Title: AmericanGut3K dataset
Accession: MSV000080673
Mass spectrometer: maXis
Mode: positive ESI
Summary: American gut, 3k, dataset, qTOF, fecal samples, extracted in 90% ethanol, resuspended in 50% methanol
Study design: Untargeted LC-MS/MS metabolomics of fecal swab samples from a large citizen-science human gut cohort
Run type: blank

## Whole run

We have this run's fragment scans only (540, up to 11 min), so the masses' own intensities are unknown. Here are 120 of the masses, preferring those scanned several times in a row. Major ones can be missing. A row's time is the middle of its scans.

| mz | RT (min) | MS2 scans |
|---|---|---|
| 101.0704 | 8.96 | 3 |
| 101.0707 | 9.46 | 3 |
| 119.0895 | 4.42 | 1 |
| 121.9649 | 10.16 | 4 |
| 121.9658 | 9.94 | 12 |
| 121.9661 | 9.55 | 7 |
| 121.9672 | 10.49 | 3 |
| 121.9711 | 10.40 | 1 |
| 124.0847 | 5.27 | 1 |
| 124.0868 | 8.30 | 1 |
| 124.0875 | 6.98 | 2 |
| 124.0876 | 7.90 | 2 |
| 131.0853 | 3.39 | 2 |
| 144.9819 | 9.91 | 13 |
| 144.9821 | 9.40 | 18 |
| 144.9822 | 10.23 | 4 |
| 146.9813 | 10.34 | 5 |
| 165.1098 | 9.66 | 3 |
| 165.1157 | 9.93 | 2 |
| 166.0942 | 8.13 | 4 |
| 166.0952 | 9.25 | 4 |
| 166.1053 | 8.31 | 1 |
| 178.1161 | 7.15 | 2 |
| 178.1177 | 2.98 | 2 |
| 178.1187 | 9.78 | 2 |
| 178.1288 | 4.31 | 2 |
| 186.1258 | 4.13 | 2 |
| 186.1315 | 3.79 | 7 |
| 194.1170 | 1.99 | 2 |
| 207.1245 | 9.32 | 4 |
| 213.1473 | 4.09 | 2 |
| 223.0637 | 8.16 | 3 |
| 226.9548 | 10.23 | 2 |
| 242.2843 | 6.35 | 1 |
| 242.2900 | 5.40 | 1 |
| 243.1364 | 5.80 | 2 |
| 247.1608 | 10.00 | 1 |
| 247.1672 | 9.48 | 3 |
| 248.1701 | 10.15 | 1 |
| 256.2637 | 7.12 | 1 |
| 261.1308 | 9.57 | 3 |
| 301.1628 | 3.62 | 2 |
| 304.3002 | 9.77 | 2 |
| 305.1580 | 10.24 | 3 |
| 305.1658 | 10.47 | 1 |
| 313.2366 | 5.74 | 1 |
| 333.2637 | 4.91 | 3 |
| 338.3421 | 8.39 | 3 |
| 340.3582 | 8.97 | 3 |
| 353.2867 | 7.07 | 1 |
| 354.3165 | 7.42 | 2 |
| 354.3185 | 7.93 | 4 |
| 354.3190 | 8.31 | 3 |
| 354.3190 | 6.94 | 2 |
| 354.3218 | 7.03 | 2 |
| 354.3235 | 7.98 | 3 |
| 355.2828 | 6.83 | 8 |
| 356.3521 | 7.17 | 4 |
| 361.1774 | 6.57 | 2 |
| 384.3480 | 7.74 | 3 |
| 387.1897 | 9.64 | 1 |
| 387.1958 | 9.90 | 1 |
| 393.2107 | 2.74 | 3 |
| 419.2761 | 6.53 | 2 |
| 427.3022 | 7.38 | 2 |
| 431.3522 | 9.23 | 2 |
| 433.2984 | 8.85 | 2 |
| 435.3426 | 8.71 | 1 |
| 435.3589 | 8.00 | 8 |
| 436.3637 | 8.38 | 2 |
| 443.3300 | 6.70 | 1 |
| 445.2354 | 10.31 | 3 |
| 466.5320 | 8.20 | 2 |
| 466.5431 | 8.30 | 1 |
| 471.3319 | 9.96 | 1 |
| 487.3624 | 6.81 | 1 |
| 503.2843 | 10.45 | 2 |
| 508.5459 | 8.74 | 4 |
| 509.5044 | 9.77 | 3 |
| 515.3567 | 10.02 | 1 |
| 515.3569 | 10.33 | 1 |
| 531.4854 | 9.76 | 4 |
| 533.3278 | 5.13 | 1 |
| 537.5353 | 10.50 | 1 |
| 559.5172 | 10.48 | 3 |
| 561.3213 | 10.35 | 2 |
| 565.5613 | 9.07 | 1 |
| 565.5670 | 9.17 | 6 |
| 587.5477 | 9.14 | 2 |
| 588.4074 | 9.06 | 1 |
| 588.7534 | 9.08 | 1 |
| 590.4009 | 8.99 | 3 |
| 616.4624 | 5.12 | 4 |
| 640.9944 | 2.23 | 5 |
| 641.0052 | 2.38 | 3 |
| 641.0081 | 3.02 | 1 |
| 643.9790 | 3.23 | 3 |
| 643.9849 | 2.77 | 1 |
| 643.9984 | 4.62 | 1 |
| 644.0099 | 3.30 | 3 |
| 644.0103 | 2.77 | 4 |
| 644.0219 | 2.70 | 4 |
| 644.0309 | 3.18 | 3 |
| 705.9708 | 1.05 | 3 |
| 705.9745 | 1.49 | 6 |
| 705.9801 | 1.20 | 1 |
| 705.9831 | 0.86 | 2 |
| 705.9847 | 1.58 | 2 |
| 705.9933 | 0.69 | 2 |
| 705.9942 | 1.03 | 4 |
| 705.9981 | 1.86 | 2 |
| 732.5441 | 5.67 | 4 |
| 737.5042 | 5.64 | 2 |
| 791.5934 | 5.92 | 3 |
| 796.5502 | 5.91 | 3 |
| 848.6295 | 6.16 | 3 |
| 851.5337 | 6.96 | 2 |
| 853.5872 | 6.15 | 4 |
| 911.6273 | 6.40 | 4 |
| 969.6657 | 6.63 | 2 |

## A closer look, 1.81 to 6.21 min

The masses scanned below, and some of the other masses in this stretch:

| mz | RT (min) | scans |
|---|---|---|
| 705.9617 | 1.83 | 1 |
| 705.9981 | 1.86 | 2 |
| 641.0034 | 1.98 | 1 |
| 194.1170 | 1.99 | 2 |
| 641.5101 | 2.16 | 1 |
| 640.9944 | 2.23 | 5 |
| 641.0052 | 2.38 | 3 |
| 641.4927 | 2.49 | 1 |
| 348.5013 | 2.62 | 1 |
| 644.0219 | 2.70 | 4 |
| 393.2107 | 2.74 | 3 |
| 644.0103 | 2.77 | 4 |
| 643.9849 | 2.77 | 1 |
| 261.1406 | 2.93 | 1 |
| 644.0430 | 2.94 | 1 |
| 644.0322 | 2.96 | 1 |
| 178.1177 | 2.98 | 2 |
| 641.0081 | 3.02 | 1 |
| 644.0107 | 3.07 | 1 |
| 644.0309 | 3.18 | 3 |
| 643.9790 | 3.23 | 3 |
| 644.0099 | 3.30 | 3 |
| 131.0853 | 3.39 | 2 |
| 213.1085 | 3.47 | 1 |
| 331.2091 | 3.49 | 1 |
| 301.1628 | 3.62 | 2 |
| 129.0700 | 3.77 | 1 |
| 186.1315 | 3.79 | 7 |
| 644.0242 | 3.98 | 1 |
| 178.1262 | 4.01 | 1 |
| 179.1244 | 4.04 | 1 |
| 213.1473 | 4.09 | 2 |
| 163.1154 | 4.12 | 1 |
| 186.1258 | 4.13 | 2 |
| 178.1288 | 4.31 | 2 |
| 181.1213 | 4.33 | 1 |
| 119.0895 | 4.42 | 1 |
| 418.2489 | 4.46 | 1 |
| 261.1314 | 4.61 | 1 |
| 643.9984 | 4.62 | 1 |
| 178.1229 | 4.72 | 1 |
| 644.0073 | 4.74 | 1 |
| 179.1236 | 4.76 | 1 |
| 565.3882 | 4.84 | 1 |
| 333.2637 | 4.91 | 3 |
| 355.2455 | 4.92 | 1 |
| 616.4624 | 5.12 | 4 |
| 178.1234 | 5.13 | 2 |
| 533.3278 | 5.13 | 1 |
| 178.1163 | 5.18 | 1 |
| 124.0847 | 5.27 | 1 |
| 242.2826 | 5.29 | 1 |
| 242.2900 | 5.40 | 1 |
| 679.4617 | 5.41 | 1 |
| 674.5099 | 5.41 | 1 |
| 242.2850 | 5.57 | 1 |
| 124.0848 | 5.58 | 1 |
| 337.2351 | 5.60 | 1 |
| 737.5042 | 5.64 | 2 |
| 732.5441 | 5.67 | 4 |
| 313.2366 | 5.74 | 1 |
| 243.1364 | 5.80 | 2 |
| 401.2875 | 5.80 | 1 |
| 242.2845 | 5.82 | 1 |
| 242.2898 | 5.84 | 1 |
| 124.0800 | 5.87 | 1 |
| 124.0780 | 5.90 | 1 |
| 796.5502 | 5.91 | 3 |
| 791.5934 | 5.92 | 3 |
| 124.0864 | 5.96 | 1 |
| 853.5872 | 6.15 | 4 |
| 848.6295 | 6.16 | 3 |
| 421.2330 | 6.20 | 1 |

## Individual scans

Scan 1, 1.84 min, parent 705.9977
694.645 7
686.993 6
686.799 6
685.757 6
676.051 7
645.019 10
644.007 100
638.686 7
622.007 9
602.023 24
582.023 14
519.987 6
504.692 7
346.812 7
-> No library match. No formula scored well.

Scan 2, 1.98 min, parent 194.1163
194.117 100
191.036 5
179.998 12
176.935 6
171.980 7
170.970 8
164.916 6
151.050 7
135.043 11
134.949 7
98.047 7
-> Ion formula probably C11H16NO2+. This scan alone may not settle the call.

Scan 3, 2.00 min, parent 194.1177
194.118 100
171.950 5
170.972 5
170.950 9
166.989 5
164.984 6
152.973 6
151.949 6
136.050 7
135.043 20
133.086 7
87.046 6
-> Ion formula probably C11H16NO2+.

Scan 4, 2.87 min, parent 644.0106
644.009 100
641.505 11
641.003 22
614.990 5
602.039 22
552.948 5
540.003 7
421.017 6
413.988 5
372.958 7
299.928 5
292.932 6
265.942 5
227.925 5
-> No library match. No formula scored well. Precursor loses C3H9NO2 to 552.948.

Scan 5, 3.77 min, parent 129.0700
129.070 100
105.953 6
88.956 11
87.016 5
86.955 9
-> Ion formula probably C10H9+.

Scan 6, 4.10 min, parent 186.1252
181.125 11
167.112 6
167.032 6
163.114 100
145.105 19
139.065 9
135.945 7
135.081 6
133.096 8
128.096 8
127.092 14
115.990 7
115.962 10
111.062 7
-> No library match. No formula scored well.

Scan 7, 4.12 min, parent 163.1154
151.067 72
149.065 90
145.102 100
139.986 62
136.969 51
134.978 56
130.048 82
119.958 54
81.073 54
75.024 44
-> Ion formula probably C8H19OS+. Much of the strong signal is not assigned to this ion.

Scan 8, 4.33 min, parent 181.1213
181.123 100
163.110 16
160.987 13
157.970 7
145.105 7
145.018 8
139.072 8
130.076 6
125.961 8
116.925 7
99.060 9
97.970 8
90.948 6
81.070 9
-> Ion formula C11H17O2+; adduct and structure open. This scan alone may not settle the call.

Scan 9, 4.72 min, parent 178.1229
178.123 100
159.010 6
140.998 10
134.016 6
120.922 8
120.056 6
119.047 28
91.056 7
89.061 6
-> Ion formula C11H16NO+; adduct and structure open. This scan alone may not settle the call.

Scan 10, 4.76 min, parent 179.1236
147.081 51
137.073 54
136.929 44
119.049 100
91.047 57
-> Ion formula probably C9H17NNaO+. The selected precursor is its M+1 isotope peak.

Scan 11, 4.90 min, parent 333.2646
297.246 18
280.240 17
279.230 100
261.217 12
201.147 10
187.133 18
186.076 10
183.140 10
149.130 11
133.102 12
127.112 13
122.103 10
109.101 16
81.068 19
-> Ion formula probably C18H37O5+. (p = 0.57).
Peak formulas, by exact mass:
- 109.101 = C8H13+
- 127.112 = C8H15O+
- 133.102 = C10H13+
- 187.133 = C10H19O3+
- 279.230 = C18H31O2+ (3 H2O lost)

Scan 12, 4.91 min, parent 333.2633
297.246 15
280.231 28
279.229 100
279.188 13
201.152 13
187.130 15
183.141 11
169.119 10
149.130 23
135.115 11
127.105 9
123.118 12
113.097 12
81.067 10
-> Ion formula C18H37O5+; adduct and structure open. This scan alone may not settle the call.

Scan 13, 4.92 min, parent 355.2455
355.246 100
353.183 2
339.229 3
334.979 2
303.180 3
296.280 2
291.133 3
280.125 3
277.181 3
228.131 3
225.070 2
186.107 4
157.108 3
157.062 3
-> Ion formula probably C18H36NaO5+. This ion alone may not settle the call.

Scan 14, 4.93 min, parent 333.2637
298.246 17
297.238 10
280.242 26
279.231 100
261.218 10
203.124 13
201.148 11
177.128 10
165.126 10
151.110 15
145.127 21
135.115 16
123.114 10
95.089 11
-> C18H37O5+; most likely C18H36O5 as [M+H]+. No structure assigned.

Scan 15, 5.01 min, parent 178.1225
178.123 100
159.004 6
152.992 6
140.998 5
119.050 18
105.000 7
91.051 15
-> Ion formula C11H16NO+; adduct and structure open.

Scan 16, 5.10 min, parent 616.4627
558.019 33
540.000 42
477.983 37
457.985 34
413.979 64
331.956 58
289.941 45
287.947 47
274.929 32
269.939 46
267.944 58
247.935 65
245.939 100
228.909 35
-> Ion formula probably C30H66NO11+. This scan alone may not settle the call. Much of the strong signal is not assigned to this ion.

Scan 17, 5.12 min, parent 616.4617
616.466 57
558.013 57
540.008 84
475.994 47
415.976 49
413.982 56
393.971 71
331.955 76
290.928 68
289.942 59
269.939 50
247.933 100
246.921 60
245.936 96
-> Ion formula probably C30H66NO11+. This scan alone may not settle the call. Much of the strong signal is not assigned to this ion.

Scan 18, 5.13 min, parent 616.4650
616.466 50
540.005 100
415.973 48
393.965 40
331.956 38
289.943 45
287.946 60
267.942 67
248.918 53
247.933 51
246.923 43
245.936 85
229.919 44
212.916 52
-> Ion formula probably C30H66NO11+. This scan alone may not settle the call. Much of the strong signal is not assigned to this ion.

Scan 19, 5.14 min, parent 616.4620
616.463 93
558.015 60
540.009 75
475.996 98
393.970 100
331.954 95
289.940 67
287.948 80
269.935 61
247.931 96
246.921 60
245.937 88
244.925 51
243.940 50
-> Ion formula probably C30H66NO11+. This scan alone may not settle the call. Much of the strong signal is not assigned to this ion.

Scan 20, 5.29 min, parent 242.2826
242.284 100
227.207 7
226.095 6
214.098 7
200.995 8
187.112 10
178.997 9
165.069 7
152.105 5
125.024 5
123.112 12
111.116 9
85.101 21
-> Ion formula probably C16H36N+. This scan alone may not settle the call.

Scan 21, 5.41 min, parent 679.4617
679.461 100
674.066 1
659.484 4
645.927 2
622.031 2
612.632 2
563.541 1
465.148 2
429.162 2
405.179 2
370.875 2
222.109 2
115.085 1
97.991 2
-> Ion formula probably C33H68NaO12+. This ion alone may not settle the call.

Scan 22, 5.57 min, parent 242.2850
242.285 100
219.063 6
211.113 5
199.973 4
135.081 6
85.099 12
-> Ion formula probably C16H36N+.

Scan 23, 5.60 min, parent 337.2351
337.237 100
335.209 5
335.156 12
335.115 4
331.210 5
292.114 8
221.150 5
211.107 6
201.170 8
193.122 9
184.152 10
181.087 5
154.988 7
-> Ion formula probably C20H33O4+. This scan alone may not settle the call.

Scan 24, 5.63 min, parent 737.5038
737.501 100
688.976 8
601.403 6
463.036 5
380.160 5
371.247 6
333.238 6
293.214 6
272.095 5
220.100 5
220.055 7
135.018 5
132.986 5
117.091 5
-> Ion formula C36H74NaO13+; adduct and structure open. This ion alone may not settle the call.

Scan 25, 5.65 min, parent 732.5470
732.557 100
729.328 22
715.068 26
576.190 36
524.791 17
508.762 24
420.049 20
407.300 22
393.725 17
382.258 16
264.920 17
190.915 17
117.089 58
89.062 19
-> Ion formula probably C36H78NO13+. This scan alone may not settle the call. Much of the strong signal is not assigned to this ion.

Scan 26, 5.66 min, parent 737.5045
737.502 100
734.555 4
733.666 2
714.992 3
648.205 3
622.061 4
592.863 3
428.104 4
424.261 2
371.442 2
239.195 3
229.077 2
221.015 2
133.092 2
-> Ion formula probably C36H74NaO13+. This ion alone may not settle the call.

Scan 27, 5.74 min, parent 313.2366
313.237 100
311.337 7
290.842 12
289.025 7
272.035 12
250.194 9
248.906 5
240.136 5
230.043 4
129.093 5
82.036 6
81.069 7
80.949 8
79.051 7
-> Ion formula probably C18H33O4+. This scan alone may not settle the call.

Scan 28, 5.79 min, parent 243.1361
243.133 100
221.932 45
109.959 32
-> Ion formula probably C14H20NaO2+. This scan alone may not settle the call.

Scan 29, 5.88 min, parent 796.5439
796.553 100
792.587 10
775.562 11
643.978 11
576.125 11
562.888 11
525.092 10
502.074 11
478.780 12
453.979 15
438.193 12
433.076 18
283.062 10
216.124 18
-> Ion formula probably C42H80NNaO9P+. This ion alone may not settle the call.

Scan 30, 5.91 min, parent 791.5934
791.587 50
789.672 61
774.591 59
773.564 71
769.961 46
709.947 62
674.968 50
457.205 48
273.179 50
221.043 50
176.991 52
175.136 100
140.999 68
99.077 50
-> Ion formula probably C42H84N2O9P+. This scan alone may not settle the call.

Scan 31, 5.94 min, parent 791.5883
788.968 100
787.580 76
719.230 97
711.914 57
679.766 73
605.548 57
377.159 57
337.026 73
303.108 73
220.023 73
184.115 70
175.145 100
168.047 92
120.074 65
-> Ion formula probably C42H84N2O9P+. This scan alone may not settle the call.

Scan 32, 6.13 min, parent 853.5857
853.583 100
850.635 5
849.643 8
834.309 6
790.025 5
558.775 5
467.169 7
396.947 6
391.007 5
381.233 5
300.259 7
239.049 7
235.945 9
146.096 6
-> Ion formula probably C42H86NaO15+. This ion alone may not settle the call.

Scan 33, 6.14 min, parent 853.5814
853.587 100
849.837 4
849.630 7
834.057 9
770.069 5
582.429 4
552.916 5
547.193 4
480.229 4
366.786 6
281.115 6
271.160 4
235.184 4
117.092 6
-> Ion formula probably C42H86NaO15+. This ion alone may not settle the call.

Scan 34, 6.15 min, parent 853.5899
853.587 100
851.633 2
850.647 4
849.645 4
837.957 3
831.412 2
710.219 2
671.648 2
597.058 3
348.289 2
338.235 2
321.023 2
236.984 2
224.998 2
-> Ion formula probably C42H86NaO15+. This ion alone may not settle the call.

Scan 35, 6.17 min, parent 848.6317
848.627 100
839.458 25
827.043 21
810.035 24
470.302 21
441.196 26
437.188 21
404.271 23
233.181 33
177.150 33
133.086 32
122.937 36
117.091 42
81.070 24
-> Ion formula probably C42H90NO15+. This scan alone may not settle the call.

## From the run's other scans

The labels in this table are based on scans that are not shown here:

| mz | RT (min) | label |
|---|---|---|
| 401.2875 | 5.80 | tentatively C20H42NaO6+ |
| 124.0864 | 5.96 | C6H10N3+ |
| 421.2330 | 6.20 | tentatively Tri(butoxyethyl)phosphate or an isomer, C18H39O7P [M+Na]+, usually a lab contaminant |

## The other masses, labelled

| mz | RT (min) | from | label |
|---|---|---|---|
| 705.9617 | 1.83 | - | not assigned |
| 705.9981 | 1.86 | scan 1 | not assigned |
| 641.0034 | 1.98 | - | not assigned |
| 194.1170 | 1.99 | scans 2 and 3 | tentatively C11H16NO2+ |
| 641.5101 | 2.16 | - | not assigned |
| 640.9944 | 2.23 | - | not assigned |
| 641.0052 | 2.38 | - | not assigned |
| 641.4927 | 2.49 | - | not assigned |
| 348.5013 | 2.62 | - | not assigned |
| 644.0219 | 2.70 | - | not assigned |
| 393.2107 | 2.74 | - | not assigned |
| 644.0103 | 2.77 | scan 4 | not assigned |
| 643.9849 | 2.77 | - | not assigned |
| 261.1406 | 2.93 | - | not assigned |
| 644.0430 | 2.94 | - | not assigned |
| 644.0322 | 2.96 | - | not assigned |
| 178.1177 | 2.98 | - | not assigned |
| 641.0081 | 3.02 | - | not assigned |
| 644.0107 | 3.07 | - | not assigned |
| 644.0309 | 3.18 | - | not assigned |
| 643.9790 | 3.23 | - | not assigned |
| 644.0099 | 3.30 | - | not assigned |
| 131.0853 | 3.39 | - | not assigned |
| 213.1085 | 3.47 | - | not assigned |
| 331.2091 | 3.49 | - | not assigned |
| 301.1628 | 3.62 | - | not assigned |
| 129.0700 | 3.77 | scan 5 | tentatively C10H9+ |
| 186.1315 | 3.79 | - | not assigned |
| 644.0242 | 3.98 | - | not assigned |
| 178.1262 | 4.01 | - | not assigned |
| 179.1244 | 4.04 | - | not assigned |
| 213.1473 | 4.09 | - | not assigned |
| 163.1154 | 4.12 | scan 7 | tentatively C8H19OS+ (the spectrum may be mixed) |
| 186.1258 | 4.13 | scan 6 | not assigned |
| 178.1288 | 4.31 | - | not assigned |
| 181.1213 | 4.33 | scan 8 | probably C11H17O2+ |
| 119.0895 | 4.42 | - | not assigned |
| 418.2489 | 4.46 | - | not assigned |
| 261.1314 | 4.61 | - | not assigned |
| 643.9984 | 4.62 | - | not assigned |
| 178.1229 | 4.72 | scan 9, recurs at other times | probably C11H16NO+ (perhaps background, or a peak's tail) |
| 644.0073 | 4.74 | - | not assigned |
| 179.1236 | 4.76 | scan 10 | perhaps an isotope peak of C9H17NNaO+ |
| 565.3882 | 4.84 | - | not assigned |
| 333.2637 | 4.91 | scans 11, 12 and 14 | probably C18H36O5 [M+H]+ |
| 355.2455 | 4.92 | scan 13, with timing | probably [M+Na]+ of the molecule that gives 333.2637 (C18H36O5) |
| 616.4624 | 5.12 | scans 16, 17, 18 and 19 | tentatively C30H66NO11+ (the spectrum may be mixed) |
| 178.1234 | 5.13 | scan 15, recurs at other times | probably C11H16NO+ (perhaps background, or a peak's tail) |
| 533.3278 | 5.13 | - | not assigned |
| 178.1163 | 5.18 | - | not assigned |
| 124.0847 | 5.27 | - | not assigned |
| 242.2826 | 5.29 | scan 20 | tentatively C16H36N+ |
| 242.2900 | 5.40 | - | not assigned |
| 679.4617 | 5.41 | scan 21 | tentatively C33H68NaO12+ |
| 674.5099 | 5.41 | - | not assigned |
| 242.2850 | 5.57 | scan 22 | tentatively C16H36N+ |
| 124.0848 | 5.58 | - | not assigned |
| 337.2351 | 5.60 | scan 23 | tentatively C20H33O4+ |
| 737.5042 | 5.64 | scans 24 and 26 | probably C36H74NaO13+ |
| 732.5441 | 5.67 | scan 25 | tentatively C36H78NO13+ (the spectrum may be mixed) |
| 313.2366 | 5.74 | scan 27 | tentatively C18H33O4+ |
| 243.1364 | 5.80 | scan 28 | tentatively C14H20NaO2+ |
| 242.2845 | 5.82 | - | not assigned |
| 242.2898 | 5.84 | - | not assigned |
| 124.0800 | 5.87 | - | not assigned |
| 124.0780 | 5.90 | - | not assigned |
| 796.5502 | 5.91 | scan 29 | tentatively C42H80NNaO9P+ |
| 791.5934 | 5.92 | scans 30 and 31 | tentatively C42H84N2O9P+ |
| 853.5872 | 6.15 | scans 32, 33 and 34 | tentatively C42H86NaO15+ |
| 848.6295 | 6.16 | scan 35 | tentatively C42H90NO15+ |

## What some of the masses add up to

- At 4.91 min, 2 masses probably come from one molecule, C18H36O5: 333.2637 [M+H]+ and 355.2455 [M+Na]+.